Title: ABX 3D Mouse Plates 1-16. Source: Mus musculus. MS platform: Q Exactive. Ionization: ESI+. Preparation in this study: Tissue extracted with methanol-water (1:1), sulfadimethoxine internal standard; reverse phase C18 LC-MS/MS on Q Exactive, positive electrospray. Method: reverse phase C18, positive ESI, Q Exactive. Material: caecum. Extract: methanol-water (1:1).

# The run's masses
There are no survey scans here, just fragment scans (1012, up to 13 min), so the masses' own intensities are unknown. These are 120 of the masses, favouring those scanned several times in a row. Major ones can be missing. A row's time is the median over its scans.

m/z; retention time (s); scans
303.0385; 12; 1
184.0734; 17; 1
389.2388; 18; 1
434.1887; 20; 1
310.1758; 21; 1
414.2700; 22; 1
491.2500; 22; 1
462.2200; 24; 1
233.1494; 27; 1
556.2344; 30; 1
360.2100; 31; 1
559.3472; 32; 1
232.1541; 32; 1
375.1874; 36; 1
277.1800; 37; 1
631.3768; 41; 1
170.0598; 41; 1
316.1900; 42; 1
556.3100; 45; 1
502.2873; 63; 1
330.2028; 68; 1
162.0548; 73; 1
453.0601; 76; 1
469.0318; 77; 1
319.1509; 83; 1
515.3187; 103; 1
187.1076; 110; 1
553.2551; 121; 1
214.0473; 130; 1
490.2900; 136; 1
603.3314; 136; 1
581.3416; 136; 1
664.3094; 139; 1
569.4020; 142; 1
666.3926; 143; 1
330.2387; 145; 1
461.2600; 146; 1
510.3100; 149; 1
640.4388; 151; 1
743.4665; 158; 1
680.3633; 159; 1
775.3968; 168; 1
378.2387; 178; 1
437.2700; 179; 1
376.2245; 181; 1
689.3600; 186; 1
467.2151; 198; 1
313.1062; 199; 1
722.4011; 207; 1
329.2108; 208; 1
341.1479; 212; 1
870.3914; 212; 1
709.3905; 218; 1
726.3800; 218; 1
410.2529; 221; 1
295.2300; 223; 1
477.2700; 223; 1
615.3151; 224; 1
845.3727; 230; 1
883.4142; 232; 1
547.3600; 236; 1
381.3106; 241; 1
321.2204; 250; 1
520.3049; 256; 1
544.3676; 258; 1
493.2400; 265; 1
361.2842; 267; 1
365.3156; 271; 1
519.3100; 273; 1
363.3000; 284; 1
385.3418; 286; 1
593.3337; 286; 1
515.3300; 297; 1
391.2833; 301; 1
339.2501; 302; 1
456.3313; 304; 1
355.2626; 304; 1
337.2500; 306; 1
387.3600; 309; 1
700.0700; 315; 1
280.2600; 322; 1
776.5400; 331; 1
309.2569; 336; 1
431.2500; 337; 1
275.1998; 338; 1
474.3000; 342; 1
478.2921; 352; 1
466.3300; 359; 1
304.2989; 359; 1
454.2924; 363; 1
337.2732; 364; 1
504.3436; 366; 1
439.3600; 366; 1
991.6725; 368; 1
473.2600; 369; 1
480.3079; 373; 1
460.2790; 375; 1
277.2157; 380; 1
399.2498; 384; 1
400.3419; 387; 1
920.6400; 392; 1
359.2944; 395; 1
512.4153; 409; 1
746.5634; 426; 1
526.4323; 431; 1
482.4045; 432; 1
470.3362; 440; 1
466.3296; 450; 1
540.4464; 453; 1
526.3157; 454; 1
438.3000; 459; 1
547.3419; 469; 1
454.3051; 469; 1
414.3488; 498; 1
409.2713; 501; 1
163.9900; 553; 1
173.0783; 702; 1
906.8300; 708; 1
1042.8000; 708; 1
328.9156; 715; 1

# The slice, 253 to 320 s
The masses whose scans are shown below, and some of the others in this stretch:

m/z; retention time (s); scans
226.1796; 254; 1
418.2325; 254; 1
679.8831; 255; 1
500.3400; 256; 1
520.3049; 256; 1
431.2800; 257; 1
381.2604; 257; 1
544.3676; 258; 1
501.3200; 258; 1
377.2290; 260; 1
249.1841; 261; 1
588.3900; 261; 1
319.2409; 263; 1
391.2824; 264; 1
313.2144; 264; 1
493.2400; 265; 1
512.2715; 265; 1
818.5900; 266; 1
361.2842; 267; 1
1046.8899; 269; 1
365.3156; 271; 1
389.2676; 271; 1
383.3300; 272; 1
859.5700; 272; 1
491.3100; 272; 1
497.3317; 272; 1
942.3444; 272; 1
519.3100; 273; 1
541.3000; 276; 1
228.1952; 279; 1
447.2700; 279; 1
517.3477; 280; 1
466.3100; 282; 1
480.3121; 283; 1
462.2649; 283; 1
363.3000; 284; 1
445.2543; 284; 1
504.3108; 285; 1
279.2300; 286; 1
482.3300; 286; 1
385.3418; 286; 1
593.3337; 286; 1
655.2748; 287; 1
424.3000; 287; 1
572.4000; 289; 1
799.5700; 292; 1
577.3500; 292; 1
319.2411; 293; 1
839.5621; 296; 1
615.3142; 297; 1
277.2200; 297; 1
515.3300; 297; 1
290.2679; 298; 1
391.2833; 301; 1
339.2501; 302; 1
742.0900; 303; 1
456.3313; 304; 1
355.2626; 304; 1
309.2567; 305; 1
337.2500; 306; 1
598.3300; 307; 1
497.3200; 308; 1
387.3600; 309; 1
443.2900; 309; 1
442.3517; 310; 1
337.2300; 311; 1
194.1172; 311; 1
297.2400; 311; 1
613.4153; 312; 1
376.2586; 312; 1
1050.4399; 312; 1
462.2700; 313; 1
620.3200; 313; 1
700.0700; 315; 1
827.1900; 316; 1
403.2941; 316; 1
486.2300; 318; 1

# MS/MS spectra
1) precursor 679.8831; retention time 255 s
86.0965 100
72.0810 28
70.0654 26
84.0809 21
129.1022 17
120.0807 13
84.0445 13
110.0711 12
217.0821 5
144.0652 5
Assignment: Small ions: 144.0652 C6H10NO3+, 120.0807 C8H10N+, 110.0711 C5H8N3+, 86.0965 C5H12N+, 84.0809 C5H10N+, 84.0445 C4H6NO+, 72.0810 C4H10N+, 70.0654 C4H8N+.

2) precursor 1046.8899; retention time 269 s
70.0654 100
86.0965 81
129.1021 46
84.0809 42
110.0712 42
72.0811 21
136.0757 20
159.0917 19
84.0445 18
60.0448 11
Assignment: Small ions: 159.0917 C10H11N2+, 136.0757 C8H10NO+, 110.0712 C5H8N3+, 86.0965 C5H12N+, 84.0809 C5H10N+, 84.0445 C4H6NO+, 72.0811 C4H10N+, 70.0654 C4H8N+, 60.0448 C2H6NO+.

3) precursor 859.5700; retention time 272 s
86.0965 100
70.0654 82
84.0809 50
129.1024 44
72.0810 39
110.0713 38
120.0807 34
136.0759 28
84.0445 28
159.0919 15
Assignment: Small ions: 159.0919 C10H11N2+, 136.0759 C8H10NO+, 120.0807 C8H10N+, 110.0713 C5H8N3+, 86.0965 C5H12N+, 84.0809 C5H10N+, 84.0445 C4H6NO+, 72.0810 C4H10N+, 70.0654 C4H8N+.

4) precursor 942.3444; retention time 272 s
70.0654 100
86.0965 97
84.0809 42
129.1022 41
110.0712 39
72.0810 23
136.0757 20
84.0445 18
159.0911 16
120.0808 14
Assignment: Small ions: 159.0911 C10H11N2+, 136.0757 C8H10NO+, 120.0808 C8H10N+, 110.0712 C5H8N3+, 86.0965 C5H12N+, 84.0809 C5H10N+, 84.0445 C4H6NO+, 72.0810 C4H10N+, 70.0654 C4H8N+.

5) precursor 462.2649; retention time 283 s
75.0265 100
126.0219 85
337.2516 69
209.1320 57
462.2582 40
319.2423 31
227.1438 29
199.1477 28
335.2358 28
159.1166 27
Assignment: Formula candidates: C26H40NO4S+, score 0.23. Small ions: 159.1166 C12H15+.

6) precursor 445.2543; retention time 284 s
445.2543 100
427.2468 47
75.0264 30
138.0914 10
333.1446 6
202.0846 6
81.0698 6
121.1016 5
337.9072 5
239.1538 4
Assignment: Likely formula C24H38O6 ([M+Na]+, ion C24H38NaO6+). A better scan would help confirm this.
Peak assignments: m/z 445.2543 C24H38NaO6+ precursor | m/z 427.2468 C24H36NaO5+ loss of H2O | m/z 121.1016 C9H13+ | m/z 81.0698 C6H9+

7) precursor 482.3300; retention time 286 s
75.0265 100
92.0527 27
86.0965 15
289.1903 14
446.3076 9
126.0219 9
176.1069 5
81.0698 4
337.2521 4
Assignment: Tentatively CSCCNC(=O)CCC(C)C1CCC2C3C(O)C(O)C4CC(O)CCC4(C)C3CCC12C or a related isomer (C27H47NO4S, [M+H]+).
Ranked candidates for C27H47NO4S [M+H]+: CSCCNC(=O)CCC(C)C1CCC2C3C(O)C(O)C4CC(O)CCC4(C)C3CCC12C, p=41% | CSCCNC(=O)CCC(C)C1CCC2C3C(O)CC4CC(O)CCC4(C)C3CC(O)C12C, p=23% | something else, p=36%
Peak assignments: m/z 446.3076 C27H44NO2S+ loss of 2 H2O | m/z 176.1069 C11H14NO+ | m/z 126.0219 C2H8NO3S+ | m/z 92.0527 C3H10NS+ | m/z 86.0965 C5H12N+ | m/z 75.0265 C3H7S+

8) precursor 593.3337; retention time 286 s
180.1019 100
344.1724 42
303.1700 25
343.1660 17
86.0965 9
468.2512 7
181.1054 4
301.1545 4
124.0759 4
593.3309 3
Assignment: [M+H]+ of C33H44N4O6; best candidate, uncertain: Urobilinogen, CCC1=C(C)C(Cc2[nH]c(Cc3[nH]c(CC4NC(=O)C(C)=C4CC)c(C)c3CCC(=O)O)c(CCC(=O)O)c2C)NC1=O.
Ranked candidates for C33H44N4O6 [M+H]+: Urobilinogen, CCC1=C(C)C(Cc2[nH]c(Cc3[nH]c(CC4NC(=O)C(C)=C4CC)c(C)c3CCC(=O)O)c(CCC(=O)O)c2C)NC1=O, p=68% | CCC1=C(C)C(Cc2[nH]c(Cc3[nH]c(CC4NC(=O)C(CC)=C4C)c(C)c3CCC(=O)O)c(CCC(=O)O)c2C)NC1=O, p=6% | something else, p=26%
Peak assignments: m/z 593.3309 C33H45N4O6+ precursor | m/z 344.1724 C19H24N2O4+• | m/z 343.1660 C19H23N2O4+ | m/z 303.1700 C17H23N2O3+ | m/z 180.1019 C10H14NO2+ | m/z 86.0965 C5H12N+

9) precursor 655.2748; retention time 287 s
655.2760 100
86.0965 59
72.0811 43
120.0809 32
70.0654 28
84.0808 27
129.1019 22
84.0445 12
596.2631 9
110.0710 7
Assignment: Tentative composition C36H39N4O8+. A better scan would help confirm this.
Peak assignments: m/z 655.2760 C36H39N4O8+ precursor | m/z 120.0809 C8H10N+ | m/z 110.0710 C5H8N3+ | m/z 86.0965 C5H12N+ | m/z 84.0808 C5H10N+ | m/z 84.0445 C4H6NO+ | m/z 72.0811 C4H10N+ | m/z 70.0654 C4H8N+

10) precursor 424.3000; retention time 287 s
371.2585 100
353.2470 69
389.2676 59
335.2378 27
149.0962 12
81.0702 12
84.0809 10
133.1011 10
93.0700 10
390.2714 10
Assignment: Small ions: 149.0962 C10H13O+, 133.1011 C10H13+, 93.0700 C7H9+, 84.0809 C5H10N+, 81.0702 C6H9+.

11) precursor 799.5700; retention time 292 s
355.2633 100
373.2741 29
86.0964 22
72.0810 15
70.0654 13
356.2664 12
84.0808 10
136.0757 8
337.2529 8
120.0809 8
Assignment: Small ions: 136.0757 C8H10NO+, 120.0809 C8H10N+, 86.0964 C5H12N+, 84.0808 C5H10N+, 72.0810 C4H10N+, 70.0654 C4H8N+.

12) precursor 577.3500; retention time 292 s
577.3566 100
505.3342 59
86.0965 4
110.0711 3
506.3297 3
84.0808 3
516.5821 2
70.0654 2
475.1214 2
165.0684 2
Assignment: Small ions: 110.0711 C5H8N3+, 86.0965 C5H12N+.

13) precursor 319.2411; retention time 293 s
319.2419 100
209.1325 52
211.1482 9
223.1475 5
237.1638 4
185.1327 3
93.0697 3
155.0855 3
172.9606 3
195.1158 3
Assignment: Tentative composition C24H31+.
Peak assignments: m/z 319.2419 C24H31+ precursor | m/z 237.1638 C18H21+ loss of C6H10 | m/z 223.1475 C17H19+ loss of C7H12 | m/z 211.1482 C16H19+ loss of C8H12 | m/z 209.1325 C16H17+ loss of C8H14 | m/z 185.1327 C14H17+ loss of C10H14 | m/z 155.0855 C12H11+ loss of C12H20 | m/z 93.0697 C7H9+

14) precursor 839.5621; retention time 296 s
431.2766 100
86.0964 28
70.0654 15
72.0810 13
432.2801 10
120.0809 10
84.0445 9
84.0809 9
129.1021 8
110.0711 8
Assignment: Small ions: 120.0809 C8H10N+, 110.0711 C5H8N3+, 86.0964 C5H12N+, 84.0809 C5H10N+, 84.0445 C4H6NO+, 72.0810 C4H10N+, 70.0654 C4H8N+.

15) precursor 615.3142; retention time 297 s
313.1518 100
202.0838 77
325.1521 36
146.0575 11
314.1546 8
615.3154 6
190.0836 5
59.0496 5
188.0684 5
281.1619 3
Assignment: Likely Urobilinogen, CCC1=C(C)C(Cc2[nH]c(Cc3[nH]c(CC4NC(=O)C(C)=C4CC)c(C)c3CCC(=O)O)c(CCC(=O)O)c2C)NC1=O (C33H44N4O6, [M+Na]+).
Ranked candidates for C33H44N4O6 [M+Na]+: Urobilinogen, CCC1=C(C)C(Cc2[nH]c(Cc3[nH]c(CC4NC(=O)C(C)=C4CC)c(C)c3CCC(=O)O)c(CCC(=O)O)c2C)NC1=O, p=74% | CCC1=C(C)C(Cc2[nH]c(Cc3[nH]c(CC4NC(=O)C(CC)=C4C)c(C)c3CCC(=O)O)c(CCC(=O)O)c2C)NC1=O, p=8% | something else, p=18%
Peak assignments: m/z 615.3154 C33H44N4NaO6+ precursor | m/z 202.0838 C10H13NNaO2+ | m/z 190.0836 C9H13NNaO2+ | m/z 188.0684 C9H11NNaO2+ | m/z 146.0575 C7H9NNaO+ | m/z 59.0496 C3H7O+

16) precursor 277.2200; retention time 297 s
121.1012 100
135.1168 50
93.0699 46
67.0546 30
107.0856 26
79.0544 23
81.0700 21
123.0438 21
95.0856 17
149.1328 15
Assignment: Formula candidates: C15H33O2S+, score 0.08. Small ions: 67.0546 C5H7+.

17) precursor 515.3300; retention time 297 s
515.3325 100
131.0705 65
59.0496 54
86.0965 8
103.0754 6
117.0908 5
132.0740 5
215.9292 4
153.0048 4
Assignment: Small ions: 131.0705 C6H11O3+, 117.0908 C6H13O2+, 103.0754 C5H11O2+, 86.0965 C5H12N+, 59.0496 C3H7O+.

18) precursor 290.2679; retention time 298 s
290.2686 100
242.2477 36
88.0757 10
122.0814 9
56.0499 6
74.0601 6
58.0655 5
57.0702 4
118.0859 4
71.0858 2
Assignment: Likely formula C16H35NO3 ([M+H]+, ion C16H36NO3+).
Ranked candidates for C16H35NO3 [M+H]+: N,N-bis(2-hydroxyethyl)dodecan-1-amine oxide, CCCCCCCCCCCC[N+]([O-])(CCO)CCO, p=49% | something else, p=51%
Peak assignments: m/z 290.2686 C16H36NO3+ precursor | m/z 242.2477 C15H32NO+ loss of CH4O2 | m/z 122.0814 C4H12NO3+ loss of C12H24 | m/z 118.0859 C5H12NO2+ loss of C11H24O | m/z 88.0757 C4H10NO+ | m/z 74.0601 C3H8NO+ | m/z 71.0858 C5H11+ | m/z 58.0655 C3H8N+ | m/z 57.0702 C4H9+ | m/z 56.0499 C3H6N+

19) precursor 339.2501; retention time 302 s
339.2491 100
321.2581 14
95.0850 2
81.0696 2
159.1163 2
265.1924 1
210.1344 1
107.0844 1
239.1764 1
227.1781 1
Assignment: Small ions: 95.0850 C7H11+, 81.0696 C6H9+.

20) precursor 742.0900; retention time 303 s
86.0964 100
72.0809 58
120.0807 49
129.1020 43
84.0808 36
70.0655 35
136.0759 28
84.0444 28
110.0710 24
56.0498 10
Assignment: Small ions: 136.0759 C8H10NO+, 120.0807 C8H10N+, 110.0710 C5H8N3+, 86.0964 C5H12N+, 84.0808 C5H10N+, 84.0444 C4H6NO+, 72.0809 C4H10N+, 70.0655 C4H8N+, 56.0498 C3H6N+.

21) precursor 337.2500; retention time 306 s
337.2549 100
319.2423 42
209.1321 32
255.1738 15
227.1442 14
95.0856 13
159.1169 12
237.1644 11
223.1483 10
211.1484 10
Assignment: Small ions: 159.1169 C12H15+, 95.0856 C7H11+.

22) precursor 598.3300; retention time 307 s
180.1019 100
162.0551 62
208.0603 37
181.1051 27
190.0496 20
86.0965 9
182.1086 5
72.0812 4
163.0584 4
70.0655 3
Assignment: Formula candidates: C33H48N3O5S+, score 0.16. Small ions: 86.0965 C5H12N+.

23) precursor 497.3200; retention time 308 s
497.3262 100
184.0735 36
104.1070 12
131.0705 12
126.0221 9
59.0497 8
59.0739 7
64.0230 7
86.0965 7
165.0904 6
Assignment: Small ions: 131.0705 C6H11O3+, 104.1070 C5H14NO+, 86.0965 C5H12N+, 59.0497 C3H7O+.

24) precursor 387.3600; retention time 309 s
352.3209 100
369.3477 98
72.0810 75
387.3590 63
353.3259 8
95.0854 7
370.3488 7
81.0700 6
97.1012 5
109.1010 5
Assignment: Tentative composition C22H47N2O3+.
Peak assignments: m/z 387.3590 C22H47N2O3+ precursor | m/z 369.3477 C22H45N2O2+ loss of H2O | m/z 352.3209 C22H42NO2+ loss of H2O + NH3 | m/z 109.1010 C8H13+ | m/z 97.1012 C7H13+ | m/z 95.0854 C7H11+ | m/z 81.0700 C6H9+ | m/z 72.0810 C4H10N+

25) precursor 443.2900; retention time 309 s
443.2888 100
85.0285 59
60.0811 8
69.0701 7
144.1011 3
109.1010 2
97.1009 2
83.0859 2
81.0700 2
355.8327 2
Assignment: Tentative composition C26H39N2O4+. A better scan would help confirm this.
Peak assignments: m/z 443.2888 C26H39N2O4+ precursor | m/z 144.1011 C7H14NO2+ | m/z 85.0285 C4H5O2+ | m/z 69.0701 C5H9+ | m/z 60.0811 C3H10N+

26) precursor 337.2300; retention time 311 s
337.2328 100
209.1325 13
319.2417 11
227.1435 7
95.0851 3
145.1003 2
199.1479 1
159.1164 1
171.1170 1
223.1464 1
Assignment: Small ions: 159.1164 C12H15+, 95.0851 C7H11+.

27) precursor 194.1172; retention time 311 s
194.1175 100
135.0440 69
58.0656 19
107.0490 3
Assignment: [M]+ of C11H16NO2; best candidate, uncertain: (4-carboxyphenyl)methyl-trimethylazanium, C[N+](C)(C)Cc1ccc(C(=O)O)cc1.
Ranked candidates for C11H16NO2 [M]+: (4-carboxyphenyl)methyl-trimethylazanium, C[N+](C)(C)Cc1ccc(C(=O)O)cc1, p=58% | (3-carboxyphenyl)methyl-trimethylazanium, C[N+](C)(C)Cc1cccc(C(=O)O)c1, p=6% | something else, p=36%
Peak assignments: m/z 194.1175 C11H16NO2+ precursor | m/z 135.0440 C8H7O2+ loss of C3H9N | m/z 107.0490 C7H7O+ loss of C4H9NO | m/z 58.0656 C3H8N+ loss of C8H8O2

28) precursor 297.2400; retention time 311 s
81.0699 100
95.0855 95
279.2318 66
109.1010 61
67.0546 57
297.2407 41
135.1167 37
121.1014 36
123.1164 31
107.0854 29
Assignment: Small ions: 95.0855 C7H11+, 81.0699 C6H9+, 67.0546 C5H7+.

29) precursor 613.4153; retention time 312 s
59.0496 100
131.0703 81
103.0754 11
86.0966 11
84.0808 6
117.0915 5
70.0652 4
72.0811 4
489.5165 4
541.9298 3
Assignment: Small ions: 131.0703 C6H11O3+, 117.0915 C6H13O2+, 103.0754 C5H11O2+, 86.0966 C5H12N+, 84.0808 C5H10N+, 59.0496 C3H7O+.

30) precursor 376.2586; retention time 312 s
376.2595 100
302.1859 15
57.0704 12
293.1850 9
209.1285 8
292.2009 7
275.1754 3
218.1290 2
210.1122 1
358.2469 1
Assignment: Likely CC(C)(C)C(=O)Nc1cc(NC(=O)C(C)(C)C)cc(NC(=O)C(C)(C)C)c1 (C21H33N3O3, [M+H]+). Class: Benzene and substituted derivatives.
Ranked candidates for C21H33N3O3 [M+H]+: CC(C)(C)C(=O)Nc1cc(NC(=O)C(C)(C)C)cc(NC(=O)C(C)(C)C)c1, p=75% | something else, p=25%
Peak assignments: m/z 376.2595 C21H34N3O3+ precursor | m/z 302.1859 C17H24N3O2+ loss of C4H10O | m/z 293.1850 C16H25N2O3+ loss of C5H9N | m/z 292.2009 C16H26N3O2+ (piece *Nc1cc(NC(=O)C(C)(C)C)cc(NC(=O)C(C)(C)C)c1) | m/z 275.1754 C16H23N2O2+ (piece *c1cc(NC(=O)C(C)(C)C)cc(NC(=O)C(C)(C)C)c1) | m/z 218.1290 C12H16N3O+ loss of C9H18O2 | m/z 210.1122 C11H16NO3+ loss of C10H18N2 | m/z 209.1285 C11H17N2O2+ loss of C10H17NO | m/z 57.0704 C4H9+ (piece *C(C)(C)C)

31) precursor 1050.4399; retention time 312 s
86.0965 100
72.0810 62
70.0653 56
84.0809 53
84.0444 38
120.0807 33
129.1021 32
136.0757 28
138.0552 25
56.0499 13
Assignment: Small ions: 138.0552 C7H8NO2+, 136.0757 C8H10NO+, 120.0807 C8H10N+, 86.0965 C5H12N+, 84.0809 C5H10N+, 84.0444 C4H6NO+, 72.0810 C4H10N+, 70.0653 C4H8N+, 56.0499 C3H6N+.

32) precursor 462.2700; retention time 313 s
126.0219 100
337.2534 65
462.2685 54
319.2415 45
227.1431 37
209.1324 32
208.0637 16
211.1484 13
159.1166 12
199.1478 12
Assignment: Small ions: 159.1166 C12H15+.

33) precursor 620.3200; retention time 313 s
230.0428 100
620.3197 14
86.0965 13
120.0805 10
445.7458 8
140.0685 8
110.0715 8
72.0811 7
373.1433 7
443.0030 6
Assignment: Small ions: 120.0805 C8H10N+, 110.0715 C5H8N3+, 86.0965 C5H12N+, 72.0811 C4H10N+.

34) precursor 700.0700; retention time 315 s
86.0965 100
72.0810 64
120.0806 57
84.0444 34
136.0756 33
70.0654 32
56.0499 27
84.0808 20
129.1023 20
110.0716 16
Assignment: Small ions: 136.0756 C8H10NO+, 120.0806 C8H10N+, 86.0965 C5H12N+, 84.0808 C5H10N+, 84.0444 C4H6NO+, 72.0810 C4H10N+, 70.0654 C4H8N+, 56.0499 C3H6N+.

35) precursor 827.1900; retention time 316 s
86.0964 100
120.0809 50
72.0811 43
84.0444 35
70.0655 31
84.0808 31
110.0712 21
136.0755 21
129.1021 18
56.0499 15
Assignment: Small ions: 136.0755 C8H10NO+, 120.0809 C8H10N+, 110.0712 C5H8N3+, 86.0964 C5H12N+, 84.0808 C5H10N+, 84.0444 C4H6NO+, 72.0811 C4H10N+, 70.0655 C4H8N+, 56.0499 C3H6N+.

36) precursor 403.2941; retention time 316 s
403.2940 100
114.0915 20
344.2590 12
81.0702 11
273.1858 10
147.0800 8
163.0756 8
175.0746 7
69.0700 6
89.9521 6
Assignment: Tentative composition C24H39N2O3+.
Peak assignments: m/z 403.2940 C24H39N2O3+ precursor | m/z 344.2590 C22H34NO2+ loss of C2H5NO | m/z 273.1858 C18H25O2+ loss of C6H14N2O | m/z 175.0746 C11H11O2+ | m/z 163.0756 C10H11O2+ | m/z 147.0800 C10H11O+ | m/z 114.0915 C6H12NO+ | m/z 81.0702 C6H9+ | m/z 69.0700 C5H9+

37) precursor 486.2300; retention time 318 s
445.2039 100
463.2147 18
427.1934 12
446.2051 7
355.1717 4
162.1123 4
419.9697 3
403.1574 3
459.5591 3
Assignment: Formula candidates: C21H37NNaO10+, score 0.34; C27H36NO5S+, score 0.26.

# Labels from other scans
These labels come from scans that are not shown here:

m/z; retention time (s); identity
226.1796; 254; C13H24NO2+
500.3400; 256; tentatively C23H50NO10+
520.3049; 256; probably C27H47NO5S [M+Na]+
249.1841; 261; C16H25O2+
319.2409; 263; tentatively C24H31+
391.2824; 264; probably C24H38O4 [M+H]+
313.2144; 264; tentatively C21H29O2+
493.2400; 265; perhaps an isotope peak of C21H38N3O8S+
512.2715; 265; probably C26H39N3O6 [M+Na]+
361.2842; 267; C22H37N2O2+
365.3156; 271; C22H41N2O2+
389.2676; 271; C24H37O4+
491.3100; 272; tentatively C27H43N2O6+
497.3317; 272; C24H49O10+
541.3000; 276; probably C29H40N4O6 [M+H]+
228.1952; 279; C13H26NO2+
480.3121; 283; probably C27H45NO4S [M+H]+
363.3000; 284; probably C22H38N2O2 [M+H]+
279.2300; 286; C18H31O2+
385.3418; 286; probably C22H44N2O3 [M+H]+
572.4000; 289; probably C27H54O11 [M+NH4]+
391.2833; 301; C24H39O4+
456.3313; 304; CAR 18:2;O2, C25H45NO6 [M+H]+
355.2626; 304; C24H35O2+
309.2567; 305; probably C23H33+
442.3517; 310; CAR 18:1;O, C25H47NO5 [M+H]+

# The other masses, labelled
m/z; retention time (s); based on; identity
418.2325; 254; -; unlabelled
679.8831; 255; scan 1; unlabelled
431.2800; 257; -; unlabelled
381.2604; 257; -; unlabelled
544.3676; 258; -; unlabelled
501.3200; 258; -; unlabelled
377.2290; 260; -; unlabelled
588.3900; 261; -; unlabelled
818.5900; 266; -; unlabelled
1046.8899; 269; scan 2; unlabelled
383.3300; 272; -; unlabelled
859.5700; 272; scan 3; unlabelled
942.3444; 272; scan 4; unlabelled
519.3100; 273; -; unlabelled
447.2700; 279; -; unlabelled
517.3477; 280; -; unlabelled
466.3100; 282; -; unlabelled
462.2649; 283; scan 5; unlabelled
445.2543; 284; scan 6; probably C24H38O6 [M+Na]+
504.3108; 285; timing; probably [M+Na]+ of the molecule that gives 482.3300 (C27H47NO4S)
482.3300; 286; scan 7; tentatively CSCCNC(=O)CCC(C)C1CCC2C3C(O)C(O)C4CC(O)CCC4(C)C3CCC12C or an isomer, C27H47NO4S [M+H]+
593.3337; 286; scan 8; tentatively Urobilinogen, C33H44N4O6 [M+H]+
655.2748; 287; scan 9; tentatively C36H39N4O8+
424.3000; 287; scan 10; unlabelled
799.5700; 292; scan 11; unlabelled
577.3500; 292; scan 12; unlabelled
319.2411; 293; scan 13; tentatively C24H31+
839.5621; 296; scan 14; unlabelled
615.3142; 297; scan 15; likely Urobilinogen, C33H44N4O6 [M+Na]+
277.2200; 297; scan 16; unlabelled
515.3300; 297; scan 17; unlabelled
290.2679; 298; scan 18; probably C16H35NO3 [M+H]+
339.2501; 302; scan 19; unlabelled
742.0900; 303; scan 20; unlabelled
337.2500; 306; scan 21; unlabelled
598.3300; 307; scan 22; unlabelled
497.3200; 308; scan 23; unlabelled
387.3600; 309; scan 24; tentatively C22H47N2O3+
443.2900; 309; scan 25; tentatively C26H39N2O4+
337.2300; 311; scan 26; unlabelled
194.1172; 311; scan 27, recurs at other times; tentatively (4-carboxyphenyl)methyl-trimethylazanium, C11H16NO2 [M]+, usually a lab contaminant (perhaps background, or a peak's tail)
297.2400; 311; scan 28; unlabelled
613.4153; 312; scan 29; unlabelled
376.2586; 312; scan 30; likely CC(C)(C)C(=O)Nc1cc(NC(=O)C(C)(C)C)cc(NC(=O)C(C)(C)C)c1, C21H33N3O3 [M+H]+, usually a lab contaminant
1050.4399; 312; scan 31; unlabelled
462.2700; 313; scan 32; unlabelled
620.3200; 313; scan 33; unlabelled
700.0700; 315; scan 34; unlabelled
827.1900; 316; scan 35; unlabelled
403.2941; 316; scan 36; tentatively C24H39N2O3+
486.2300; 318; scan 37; unlabelled

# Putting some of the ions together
- At 286 s, 2 masses probably come from one molecule, tentatively CSCCNC(=O)CCC(C)C1CCC2C3C(O)C(O)C4CC(O)CCC4(C)C3CCC12C or an isomer (C27H47NO4S): 482.3300 [M+H]+ and 504.3108 [M+Na]+.